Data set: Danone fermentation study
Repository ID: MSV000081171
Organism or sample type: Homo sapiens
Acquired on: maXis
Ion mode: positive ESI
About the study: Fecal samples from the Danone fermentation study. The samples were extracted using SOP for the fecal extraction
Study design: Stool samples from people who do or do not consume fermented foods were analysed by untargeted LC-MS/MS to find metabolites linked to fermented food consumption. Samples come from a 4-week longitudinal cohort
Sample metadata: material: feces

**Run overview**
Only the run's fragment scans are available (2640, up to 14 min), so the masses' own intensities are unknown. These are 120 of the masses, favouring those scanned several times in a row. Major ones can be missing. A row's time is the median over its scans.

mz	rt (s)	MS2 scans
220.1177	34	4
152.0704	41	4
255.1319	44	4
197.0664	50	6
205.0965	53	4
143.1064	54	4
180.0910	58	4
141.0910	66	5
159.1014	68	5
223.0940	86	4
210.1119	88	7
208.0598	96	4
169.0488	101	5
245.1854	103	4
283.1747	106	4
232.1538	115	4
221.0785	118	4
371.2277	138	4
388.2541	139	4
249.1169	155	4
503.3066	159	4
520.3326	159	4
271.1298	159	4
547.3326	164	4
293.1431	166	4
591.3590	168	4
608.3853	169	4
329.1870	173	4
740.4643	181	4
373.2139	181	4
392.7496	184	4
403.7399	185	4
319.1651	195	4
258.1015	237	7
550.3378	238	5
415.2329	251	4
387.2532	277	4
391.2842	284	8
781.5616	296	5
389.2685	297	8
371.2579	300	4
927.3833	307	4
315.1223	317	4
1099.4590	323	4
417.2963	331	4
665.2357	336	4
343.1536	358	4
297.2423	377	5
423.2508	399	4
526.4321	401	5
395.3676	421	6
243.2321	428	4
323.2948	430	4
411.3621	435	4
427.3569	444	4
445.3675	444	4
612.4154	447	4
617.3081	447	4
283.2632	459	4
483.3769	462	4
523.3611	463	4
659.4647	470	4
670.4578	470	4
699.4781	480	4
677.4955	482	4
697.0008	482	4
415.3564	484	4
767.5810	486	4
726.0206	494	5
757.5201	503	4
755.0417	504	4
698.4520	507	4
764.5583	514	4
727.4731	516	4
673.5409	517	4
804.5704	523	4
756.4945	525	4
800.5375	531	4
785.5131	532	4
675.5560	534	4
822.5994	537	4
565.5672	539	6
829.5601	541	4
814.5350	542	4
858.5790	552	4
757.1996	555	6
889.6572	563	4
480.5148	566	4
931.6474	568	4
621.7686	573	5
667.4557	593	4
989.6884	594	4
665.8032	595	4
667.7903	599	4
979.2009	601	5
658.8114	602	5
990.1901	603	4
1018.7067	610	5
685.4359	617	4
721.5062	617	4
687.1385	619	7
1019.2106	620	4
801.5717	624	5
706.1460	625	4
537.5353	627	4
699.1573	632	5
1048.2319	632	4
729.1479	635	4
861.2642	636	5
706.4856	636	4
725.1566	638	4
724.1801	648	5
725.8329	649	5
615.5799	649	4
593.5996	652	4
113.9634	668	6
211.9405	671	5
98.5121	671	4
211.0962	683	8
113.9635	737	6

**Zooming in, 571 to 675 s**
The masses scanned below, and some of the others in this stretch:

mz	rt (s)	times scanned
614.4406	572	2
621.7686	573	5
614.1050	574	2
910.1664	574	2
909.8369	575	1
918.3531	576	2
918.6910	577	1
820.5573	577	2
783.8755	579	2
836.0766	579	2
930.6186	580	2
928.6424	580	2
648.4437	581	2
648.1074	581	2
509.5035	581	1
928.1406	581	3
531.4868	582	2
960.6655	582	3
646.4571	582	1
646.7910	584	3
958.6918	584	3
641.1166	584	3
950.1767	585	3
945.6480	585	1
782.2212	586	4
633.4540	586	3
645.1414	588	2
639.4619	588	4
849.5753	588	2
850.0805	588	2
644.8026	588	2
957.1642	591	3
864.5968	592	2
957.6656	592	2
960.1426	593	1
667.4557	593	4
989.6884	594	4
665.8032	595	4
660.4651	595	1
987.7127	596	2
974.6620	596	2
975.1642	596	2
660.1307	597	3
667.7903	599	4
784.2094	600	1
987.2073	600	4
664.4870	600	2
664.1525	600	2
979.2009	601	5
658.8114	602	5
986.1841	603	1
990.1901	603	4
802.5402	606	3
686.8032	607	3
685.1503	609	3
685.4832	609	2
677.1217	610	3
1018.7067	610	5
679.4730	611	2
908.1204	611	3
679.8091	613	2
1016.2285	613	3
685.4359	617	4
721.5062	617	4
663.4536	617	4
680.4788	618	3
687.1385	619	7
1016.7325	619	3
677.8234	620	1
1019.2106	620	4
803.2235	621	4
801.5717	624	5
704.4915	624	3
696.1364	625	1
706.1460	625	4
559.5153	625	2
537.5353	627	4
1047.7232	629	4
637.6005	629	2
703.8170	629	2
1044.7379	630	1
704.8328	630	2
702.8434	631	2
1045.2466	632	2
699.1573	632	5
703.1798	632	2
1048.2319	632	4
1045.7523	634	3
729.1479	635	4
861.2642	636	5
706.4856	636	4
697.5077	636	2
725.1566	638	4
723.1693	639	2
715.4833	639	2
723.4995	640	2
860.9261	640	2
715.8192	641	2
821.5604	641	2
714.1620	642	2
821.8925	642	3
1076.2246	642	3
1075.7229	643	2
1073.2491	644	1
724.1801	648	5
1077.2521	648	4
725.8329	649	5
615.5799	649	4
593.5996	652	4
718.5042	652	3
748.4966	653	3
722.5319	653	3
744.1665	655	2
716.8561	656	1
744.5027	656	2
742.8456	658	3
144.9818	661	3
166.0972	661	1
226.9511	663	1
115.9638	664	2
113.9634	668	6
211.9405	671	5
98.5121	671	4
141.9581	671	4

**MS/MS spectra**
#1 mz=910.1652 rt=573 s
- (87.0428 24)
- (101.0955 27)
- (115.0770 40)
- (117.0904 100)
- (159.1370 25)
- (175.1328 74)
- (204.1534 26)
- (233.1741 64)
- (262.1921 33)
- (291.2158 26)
Unknown.

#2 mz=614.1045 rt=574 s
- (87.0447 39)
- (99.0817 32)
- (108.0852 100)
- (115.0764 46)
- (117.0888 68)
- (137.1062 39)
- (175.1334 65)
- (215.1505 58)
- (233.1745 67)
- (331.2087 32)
Low-mass fragments fit 87.0447 C4H7O2+.

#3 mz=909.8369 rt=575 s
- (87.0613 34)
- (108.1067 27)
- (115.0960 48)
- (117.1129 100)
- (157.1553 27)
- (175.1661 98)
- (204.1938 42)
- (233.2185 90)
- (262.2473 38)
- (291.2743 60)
Low-mass fragments fit 117.1129 C4H13N4+.

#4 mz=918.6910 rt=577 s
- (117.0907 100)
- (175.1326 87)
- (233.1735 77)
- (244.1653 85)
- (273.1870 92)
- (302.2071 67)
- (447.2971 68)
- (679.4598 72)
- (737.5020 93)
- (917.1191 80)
Low-mass fragments fit 117.0907 C6H13O2+.

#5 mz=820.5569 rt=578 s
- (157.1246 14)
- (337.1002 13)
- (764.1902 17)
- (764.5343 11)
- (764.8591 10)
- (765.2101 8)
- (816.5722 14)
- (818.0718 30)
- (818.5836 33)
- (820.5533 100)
Unassigned.

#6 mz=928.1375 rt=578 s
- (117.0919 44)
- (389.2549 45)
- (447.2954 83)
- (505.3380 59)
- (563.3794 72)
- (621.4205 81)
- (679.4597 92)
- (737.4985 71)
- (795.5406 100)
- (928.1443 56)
Not annotated.

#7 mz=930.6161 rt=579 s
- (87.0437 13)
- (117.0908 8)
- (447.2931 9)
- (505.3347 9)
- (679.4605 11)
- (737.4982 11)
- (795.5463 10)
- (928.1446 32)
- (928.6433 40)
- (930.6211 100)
Low-mass fragments fit 117.0908 C6H13O2+, 87.0437 C4H7O2+.

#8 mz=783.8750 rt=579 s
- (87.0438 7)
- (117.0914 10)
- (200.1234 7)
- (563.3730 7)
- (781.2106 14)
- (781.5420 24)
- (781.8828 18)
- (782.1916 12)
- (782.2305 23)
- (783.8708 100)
Low-mass fragments fit 117.0914 C6H13O2+, 87.0438 C4H7O2+.

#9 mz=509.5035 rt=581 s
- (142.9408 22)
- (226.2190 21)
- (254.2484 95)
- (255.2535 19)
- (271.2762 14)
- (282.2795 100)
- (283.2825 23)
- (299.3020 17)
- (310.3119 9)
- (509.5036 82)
Tentatively N-[2-(tetradecanoylamino)ethyl]hexadecanamide, CCCCCCCCCCCCCCCC(=O)NCCNC(=O)CCCCCCCCCCCCC or a related isomer (C32H64N2O2, [M+H]+). This scan alone may not settle the call. Estimated probability 0.62.
Fragment ions:
- 254.2484 C16H32NO+
- 282.2795 C18H36NO+
- 509.5036 C32H65N2O2+ (precursor)

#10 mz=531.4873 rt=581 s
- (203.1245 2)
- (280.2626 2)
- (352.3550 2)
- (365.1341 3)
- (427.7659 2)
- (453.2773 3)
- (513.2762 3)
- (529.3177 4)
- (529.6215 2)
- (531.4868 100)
Appears at about the same time as scan 9, and the two masses fit one molecule, C32H64N2O2, as [M+H]+ there and [M+Na]+ here. That would make the ion C32H64N2NaO2+.

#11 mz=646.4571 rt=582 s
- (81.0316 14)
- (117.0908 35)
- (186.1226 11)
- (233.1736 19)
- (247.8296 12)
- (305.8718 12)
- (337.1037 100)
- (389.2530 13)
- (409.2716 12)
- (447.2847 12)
Low-mass fragments fit 117.0908 C6H13O2+.

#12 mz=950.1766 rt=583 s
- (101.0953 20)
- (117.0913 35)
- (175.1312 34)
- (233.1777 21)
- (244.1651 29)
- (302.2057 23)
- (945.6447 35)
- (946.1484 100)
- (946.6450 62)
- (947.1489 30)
Low-mass fragments fit 117.0913 C6H13O2+.

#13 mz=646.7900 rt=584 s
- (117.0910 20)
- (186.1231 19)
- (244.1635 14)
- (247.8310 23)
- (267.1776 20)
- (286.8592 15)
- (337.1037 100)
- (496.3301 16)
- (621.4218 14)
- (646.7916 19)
Low-mass fragments fit 117.0910 C6H13O2+.

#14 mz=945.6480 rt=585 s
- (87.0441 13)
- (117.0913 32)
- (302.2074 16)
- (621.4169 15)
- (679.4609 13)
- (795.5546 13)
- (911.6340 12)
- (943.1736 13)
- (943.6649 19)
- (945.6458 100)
Low-mass fragments fit 117.0913 C6H13O2+, 87.0441 C4H7O2+.

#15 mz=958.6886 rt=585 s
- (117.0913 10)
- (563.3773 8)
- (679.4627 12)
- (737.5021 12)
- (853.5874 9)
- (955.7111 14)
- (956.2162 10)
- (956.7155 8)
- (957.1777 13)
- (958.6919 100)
Low-mass fragments fit 117.0913 C6H13O2+.

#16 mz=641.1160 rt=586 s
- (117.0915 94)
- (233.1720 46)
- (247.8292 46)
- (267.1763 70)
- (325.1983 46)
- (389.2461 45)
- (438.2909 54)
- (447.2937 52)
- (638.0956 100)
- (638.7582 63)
Best ion formula, uncertain: C30H25O16+. This scan alone may not settle the call. Much of the strong signal is not assigned to this ion.

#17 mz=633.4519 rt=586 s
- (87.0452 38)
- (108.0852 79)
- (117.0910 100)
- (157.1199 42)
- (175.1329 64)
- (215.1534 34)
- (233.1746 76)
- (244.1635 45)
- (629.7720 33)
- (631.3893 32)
Low-mass fragments fit 117.0910 C6H13O2+.

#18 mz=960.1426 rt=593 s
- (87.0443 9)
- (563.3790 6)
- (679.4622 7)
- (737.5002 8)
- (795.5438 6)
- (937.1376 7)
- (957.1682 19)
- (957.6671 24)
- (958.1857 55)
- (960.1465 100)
Low-mass fragments fit 87.0443 C4H7O2+.

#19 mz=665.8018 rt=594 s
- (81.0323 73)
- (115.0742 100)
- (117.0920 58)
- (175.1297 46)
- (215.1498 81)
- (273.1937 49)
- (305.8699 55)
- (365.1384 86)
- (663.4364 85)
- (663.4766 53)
Likely inorganic or metal-containing ion. This scan alone may not settle the call. Estimated probability 0.77.

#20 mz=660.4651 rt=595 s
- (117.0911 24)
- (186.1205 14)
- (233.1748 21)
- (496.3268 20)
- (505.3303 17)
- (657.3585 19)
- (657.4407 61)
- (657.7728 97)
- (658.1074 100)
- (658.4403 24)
Low-mass fragments fit 117.0911 C6H13O2+.

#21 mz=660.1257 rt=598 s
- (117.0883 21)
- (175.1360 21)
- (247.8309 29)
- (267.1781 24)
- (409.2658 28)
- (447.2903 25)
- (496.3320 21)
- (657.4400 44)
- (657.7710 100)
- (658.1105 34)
No confident match or formula.

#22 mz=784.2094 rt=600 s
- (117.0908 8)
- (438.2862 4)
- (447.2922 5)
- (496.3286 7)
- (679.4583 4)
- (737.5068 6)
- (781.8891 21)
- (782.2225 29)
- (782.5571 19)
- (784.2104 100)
Low-mass fragments fit 117.0908 C6H13O2+.

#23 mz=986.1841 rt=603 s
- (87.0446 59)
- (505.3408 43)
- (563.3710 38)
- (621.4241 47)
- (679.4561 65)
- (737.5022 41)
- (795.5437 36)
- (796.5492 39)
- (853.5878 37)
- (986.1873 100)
Low-mass fragments fit 87.0446 C4H7O2+.

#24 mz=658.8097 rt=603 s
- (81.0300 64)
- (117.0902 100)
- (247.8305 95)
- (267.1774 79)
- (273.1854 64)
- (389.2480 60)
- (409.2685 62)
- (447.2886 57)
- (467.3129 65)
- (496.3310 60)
No annotation.

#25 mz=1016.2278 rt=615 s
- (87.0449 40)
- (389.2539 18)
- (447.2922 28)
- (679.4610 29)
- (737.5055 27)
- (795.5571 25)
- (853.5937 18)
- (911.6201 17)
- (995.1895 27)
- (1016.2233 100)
Not annotated.

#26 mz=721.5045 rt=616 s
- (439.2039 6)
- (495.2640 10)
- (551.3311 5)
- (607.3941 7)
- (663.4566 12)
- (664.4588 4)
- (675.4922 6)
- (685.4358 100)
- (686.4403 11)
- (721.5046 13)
Best ion formula, uncertain: C44H70N2O4P+. This ion alone may not settle the call. Much of the strong signal is not assigned to this ion.

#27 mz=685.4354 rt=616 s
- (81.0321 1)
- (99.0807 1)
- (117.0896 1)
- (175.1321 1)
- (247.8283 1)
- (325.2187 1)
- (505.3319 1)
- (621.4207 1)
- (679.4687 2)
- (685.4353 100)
Best ion formula, uncertain: C42H63NaO4P+. This ion alone may not settle the call.

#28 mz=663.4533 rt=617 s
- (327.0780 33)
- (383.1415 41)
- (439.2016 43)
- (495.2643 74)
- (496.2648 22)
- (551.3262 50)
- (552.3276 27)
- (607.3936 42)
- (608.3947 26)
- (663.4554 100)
Neutral formula C42H63O4P ([M+H]+); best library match Tris(2,4-di-tert-butylphenyl)phosphate, SMILES CC(C)(C)c1ccc(OP(=O)(Oc2ccc(C(C)(C)C)cc2C(C)(C)C)Oc2ccc(C(C)(C)C)cc2C(C)(C)C)c(C(C)(C)C)c1. Class: Organic acids and derivatives / Organic phosphoric acids and derivatives.
Fragment ions:
- 327.0780 C18H16O4P+
- 383.1415 C22H24O4P+
- 439.2016 C26H32O4P+
- 495.2643 C30H40O4P+
- 551.3262 C34H48O4P+
- 663.4554 C42H64O4P+ (precursor)

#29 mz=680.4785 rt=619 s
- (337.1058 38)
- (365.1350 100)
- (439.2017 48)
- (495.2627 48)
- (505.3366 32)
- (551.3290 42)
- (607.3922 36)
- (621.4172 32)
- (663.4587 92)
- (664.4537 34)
Appears at about the same time as scan 28, and the two masses fit one molecule, C42H63O4P, as [M+H]+ there and [M+NH4]+ here. So this ion is probably C42H67NO4P+.

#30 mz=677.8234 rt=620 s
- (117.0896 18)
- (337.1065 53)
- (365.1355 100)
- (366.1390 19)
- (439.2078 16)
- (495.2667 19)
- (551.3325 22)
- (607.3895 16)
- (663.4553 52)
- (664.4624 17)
Not annotated.

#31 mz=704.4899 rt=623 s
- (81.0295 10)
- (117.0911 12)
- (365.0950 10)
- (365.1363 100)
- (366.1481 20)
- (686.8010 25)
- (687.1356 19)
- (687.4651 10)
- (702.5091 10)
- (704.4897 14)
Mass differences fit NH3 to 687.4651. Low-mass fragments fit 117.0911 C6H13O2+.

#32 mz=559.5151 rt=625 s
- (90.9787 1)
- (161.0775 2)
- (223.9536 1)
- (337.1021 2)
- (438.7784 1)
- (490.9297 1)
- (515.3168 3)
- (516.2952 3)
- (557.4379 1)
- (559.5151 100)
Best ion formula, uncertain: C34H68N2NaO2+. This ion alone may not settle the call.

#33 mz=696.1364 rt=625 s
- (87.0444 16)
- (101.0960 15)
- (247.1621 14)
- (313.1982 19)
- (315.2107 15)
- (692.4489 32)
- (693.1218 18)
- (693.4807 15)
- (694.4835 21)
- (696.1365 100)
Low-mass fragments fit 101.0960 C6H13O+, 87.0444 C4H7O2+.

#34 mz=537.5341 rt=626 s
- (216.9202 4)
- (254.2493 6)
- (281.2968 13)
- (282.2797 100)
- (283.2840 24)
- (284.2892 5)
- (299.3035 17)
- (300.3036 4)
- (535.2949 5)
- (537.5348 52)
Tentatively N-[2-(hexadecanoylamino)ethyl]hexadecanamide, CCCCCCCCCCCCCCCC(=O)NCCNC(=O)CCCCCCCCCCCCCCC or a related isomer (C34H68N2O2, [M+H]+). This scan alone may not settle the call. Estimated probability 0.70.
Fragment ions:
- 282.2797 C18H36NO+
- 537.5348 C34H69N2O2+ (precursor)

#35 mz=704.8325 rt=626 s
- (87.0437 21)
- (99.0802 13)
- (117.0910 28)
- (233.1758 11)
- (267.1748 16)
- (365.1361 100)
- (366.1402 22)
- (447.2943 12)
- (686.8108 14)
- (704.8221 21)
Low-mass fragments fit 117.0910 C6H13O2+, 99.0802 C6H11O+, 87.0437 C4H7O2+.

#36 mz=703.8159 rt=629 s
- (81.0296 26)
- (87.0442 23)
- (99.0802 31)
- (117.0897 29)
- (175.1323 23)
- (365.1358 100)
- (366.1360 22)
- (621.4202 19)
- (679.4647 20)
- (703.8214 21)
Low-mass fragments fit 99.0802 C6H11O+, 87.0442 C4H7O2+.

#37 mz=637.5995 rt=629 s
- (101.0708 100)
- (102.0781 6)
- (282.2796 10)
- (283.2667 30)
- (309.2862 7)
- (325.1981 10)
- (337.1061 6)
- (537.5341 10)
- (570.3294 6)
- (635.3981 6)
Likely inorganic or metal-containing ion. This scan alone may not settle the call. Estimated probability 0.78.

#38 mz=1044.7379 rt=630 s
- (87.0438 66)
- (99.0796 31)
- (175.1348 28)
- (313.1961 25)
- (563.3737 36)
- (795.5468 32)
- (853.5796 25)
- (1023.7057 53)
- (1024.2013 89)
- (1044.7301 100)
Low-mass fragments fit 87.0438 C4H7O2+.

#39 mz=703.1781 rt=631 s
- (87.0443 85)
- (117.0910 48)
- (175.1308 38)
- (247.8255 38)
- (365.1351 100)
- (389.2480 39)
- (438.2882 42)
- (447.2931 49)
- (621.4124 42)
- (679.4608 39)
Ranked ion formulas (unconfirmed): C32H37BrFN4O8+ 0.81. If right, neutral C32H36BrFN4O8, [M+H]+. Under C32H37BrFN4O8+: peaks explained: 447.2931 C28H36FN4+, 438.2882 C30H36N3+, 117.0910 C6H13O2+, 87.0443 C4H7O2+.

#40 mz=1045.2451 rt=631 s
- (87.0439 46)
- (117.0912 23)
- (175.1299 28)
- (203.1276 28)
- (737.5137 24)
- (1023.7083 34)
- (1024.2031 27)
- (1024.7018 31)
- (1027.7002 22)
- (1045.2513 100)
Low-mass fragments fit 117.0912 C6H13O2+, 87.0439 C4H7O2+.

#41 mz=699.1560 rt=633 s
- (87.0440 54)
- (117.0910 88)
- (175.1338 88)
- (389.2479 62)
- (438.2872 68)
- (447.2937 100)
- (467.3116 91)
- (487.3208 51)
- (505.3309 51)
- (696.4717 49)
Low-mass fragments fit 117.0910 C6H13O2+, 87.0440 C4H7O2+.

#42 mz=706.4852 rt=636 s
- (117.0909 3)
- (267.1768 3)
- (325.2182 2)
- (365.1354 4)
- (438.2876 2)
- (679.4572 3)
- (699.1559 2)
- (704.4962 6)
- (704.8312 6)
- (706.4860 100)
Low-mass fragments fit 117.0909 C6H13O2+.

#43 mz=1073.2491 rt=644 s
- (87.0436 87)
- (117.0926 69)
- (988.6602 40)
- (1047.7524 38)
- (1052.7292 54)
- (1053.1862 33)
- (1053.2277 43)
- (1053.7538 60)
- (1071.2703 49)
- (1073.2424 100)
Low-mass fragments fit 87.0436 C4H7O2+.

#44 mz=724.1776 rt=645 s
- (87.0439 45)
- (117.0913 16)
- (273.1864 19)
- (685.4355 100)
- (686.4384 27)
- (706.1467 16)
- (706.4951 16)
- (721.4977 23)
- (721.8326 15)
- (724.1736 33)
Low-mass fragments fit 117.0913 C6H13O2+, 87.0439 C4H7O2+.

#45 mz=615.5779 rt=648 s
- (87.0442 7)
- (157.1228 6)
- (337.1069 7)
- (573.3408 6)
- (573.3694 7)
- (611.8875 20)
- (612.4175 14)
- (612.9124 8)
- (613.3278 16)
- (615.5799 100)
Best ion formula, uncertain: C38H76N2NaO2+. This ion alone may not settle the call.

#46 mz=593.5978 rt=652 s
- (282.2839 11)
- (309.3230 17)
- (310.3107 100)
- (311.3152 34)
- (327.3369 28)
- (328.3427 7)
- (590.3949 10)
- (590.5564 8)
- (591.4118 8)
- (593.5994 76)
Tentatively CCCCCCCCCCCCCCCCCC(=O)NCCNC(=O)CCCCCCCCCCCCCCCCC or a related isomer (C38H76N2O2, [M+H]+). This scan alone may not settle the call. Estimated probability 0.64.
Fragment ions:
- 310.3107 C20H40NO+
- 327.3369 C20H43N2O+
- 593.5994 C38H77N2O2+ (precursor)

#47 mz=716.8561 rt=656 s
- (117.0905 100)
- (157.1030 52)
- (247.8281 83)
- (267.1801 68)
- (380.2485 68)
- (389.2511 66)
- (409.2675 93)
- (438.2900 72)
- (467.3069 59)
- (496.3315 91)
Unassigned.

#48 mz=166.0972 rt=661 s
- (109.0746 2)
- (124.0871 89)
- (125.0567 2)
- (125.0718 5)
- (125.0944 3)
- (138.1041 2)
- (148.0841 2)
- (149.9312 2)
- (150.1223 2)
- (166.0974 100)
Ion C8H12N3O+, likely [M+H]+ of C8H11N3O; structure open. This scan alone may not settle the call. Estimated probability 0.86.
Candidates for C8H11N3O [M+H]+, with the chance of each:
- CC(=O)Nc1ccc(C)c(N)n1 (in silico), p=0.08
- CC(=O)Nc1nc(N)ccc1C (in silico), p=0.03
- CC(=O)Nc1cc(C)cc(N)n1 (in silico), p=0.03
- other, p=0.86
Fragment ions:
- 124.0871 C6H10N3+
- 166.0974 C8H12N3O+ (precursor)

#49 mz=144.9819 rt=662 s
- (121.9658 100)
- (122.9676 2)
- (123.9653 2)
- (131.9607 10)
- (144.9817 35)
Likely inorganic or metal-containing ion. Estimated probability 0.80.

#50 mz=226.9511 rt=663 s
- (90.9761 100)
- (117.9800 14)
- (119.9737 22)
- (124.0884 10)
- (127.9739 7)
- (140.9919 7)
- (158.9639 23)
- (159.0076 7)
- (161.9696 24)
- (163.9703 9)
Likely salt cluster ion. Estimated probability 0.65.

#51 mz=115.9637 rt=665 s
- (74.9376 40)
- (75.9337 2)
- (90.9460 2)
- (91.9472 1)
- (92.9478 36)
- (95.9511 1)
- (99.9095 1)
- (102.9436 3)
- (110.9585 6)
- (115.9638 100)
Likely inorganic or metal-containing ion. Estimated probability 0.80.

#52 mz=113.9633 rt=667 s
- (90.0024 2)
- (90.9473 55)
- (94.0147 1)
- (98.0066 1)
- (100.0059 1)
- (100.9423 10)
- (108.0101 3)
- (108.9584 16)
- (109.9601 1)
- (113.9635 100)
Likely inorganic or metal-containing ion. Estimated probability 0.80.

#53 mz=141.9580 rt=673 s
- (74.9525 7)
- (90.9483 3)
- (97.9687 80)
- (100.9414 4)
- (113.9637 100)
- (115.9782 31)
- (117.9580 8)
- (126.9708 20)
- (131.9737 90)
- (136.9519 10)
Likely inorganic or metal-containing ion. Estimated probability 0.80.

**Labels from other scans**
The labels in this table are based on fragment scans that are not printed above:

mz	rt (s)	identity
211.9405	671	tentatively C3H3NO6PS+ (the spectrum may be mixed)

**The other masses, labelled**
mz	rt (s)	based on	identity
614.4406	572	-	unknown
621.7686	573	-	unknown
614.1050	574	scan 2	unknown
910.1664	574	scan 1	unknown
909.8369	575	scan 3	unknown
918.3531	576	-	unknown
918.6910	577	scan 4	unknown
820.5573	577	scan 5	unknown
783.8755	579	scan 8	unknown
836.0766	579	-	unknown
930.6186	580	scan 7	unknown
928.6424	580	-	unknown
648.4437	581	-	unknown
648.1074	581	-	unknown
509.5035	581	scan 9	tentatively N-[2-(tetradecanoylamino)ethyl]hexadecanamide or an isomer, C32H64N2O2 [M+H]+, usually a lab contaminant
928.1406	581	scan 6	unknown
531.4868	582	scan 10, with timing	probably [M+Na]+ of the molecule that gives 509.5035 (C32H64N2O2), usually a lab contaminant
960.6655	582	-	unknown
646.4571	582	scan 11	unknown
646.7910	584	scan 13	unknown
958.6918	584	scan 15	unknown
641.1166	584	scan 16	tentatively C30H25O16+ (the spectrum may be mixed)
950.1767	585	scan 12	unknown
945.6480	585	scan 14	unknown
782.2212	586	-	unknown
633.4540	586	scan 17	unknown
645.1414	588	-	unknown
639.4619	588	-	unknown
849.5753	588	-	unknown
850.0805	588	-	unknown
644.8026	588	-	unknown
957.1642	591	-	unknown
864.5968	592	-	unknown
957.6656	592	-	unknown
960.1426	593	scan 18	unknown
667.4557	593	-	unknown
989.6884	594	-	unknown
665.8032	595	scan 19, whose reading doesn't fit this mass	unknown
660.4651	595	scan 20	unknown
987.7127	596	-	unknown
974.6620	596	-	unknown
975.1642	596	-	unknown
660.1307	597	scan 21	unknown
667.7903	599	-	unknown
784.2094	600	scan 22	unknown
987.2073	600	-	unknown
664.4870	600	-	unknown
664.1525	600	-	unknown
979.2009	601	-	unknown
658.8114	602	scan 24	unknown
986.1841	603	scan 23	unknown
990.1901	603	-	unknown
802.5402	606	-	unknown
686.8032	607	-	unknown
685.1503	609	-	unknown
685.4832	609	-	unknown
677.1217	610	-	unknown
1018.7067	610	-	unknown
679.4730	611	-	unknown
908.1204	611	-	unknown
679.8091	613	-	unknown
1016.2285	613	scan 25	unknown
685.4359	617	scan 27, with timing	probably [M+Na]+ of the molecule that gives 663.4536 (putatively Tris(2,4-di-tert-butylphenyl)phosphate), usually a lab contaminant
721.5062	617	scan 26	tentatively C44H70N2O4P+ (the spectrum may be mixed)
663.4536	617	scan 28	putatively Tris(2,4-di-tert-butylphenyl)phosphate, C42H63O4P [M+H]+, usually a lab contaminant
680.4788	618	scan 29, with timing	probably [M+NH4]+ of the molecule that gives 663.4536 (putatively Tris(2,4-di-tert-butylphenyl)phosphate), usually a lab contaminant
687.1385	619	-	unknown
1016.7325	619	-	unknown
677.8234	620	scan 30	unknown
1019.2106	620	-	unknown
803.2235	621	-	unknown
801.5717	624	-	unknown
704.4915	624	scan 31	unknown
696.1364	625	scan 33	unknown
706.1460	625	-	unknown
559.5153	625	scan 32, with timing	probably [M+Na]+ of the molecule that gives 537.5353 (tentatively N-[2-(hexadecanoylamino)ethyl]hexadecanamide or an isomer), usually a lab contaminant
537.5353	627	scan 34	tentatively N-[2-(hexadecanoylamino)ethyl]hexadecanamide or an isomer, C34H68N2O2 [M+H]+, usually a lab contaminant
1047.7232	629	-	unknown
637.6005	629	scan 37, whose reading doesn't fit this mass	unknown
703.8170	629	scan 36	unknown
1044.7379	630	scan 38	unknown
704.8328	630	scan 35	unknown
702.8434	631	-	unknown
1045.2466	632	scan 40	unknown
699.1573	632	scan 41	unknown
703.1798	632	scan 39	unknown
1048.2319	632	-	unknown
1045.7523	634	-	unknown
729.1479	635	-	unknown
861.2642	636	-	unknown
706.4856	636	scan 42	unknown
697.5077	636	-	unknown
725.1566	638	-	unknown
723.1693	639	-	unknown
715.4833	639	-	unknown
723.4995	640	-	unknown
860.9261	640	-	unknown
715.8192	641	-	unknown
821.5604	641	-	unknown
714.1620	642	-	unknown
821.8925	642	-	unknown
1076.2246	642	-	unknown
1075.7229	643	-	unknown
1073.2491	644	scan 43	unknown
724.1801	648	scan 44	unknown
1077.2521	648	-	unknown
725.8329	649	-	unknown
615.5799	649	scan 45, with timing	probably [M+Na]+ of the molecule that gives 593.5996 (C38H76N2O2), usually a lab contaminant
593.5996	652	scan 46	tentatively CCCCCCCCCCCCCCCCCC(=O)NCCNC(=O)CCCCCCCCCCCCCCCCC or an isomer, C38H76N2O2 [M+H]+, usually a lab contaminant
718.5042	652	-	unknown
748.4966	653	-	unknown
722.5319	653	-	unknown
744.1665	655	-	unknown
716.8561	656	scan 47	unknown
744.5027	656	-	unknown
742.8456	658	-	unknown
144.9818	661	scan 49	probably an inorganic or metal-containing ion
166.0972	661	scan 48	probably C8H11N3O [M+H]+
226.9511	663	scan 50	probably a salt cluster ion
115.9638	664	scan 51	probably an inorganic or metal-containing ion
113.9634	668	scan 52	probably an inorganic or metal-containing ion
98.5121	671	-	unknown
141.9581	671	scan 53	probably an inorganic or metal-containing ion

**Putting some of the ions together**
- At 581 s, 2 masses probably come from one molecule, tentatively N-[2-(tetradecanoylamino)ethyl]hexadecanamide or an isomer (C32H64N2O2), usually a lab contaminant: 509.5035 [M+H]+ and 531.4868 [M+Na]+.
- At 617 s, 3 masses probably come from one molecule, putatively Tris(2,4-di-tert-butylphenyl)phosphate (C42H63O4P), usually a lab contaminant: 663.4536 [M+H]+, 685.4359 [M+Na]+ and 680.4788 [M+NH4]+.
- At 627 s, 2 masses probably come from one molecule, tentatively N-[2-(hexadecanoylamino)ethyl]hexadecanamide or an isomer (C34H68N2O2), usually a lab contaminant: 537.5353 [M+H]+ and 559.5153 [M+Na]+.
- At 652 s, 2 masses probably come from one molecule, tentatively CCCCCCCCCCCCCCCCCC(=O)NCCNC(=O)CCCCCCCCCCCCCCCCC or an isomer (C38H76N2O2), usually a lab contaminant: 593.5996 [M+H]+ and 615.5799 [M+Na]+.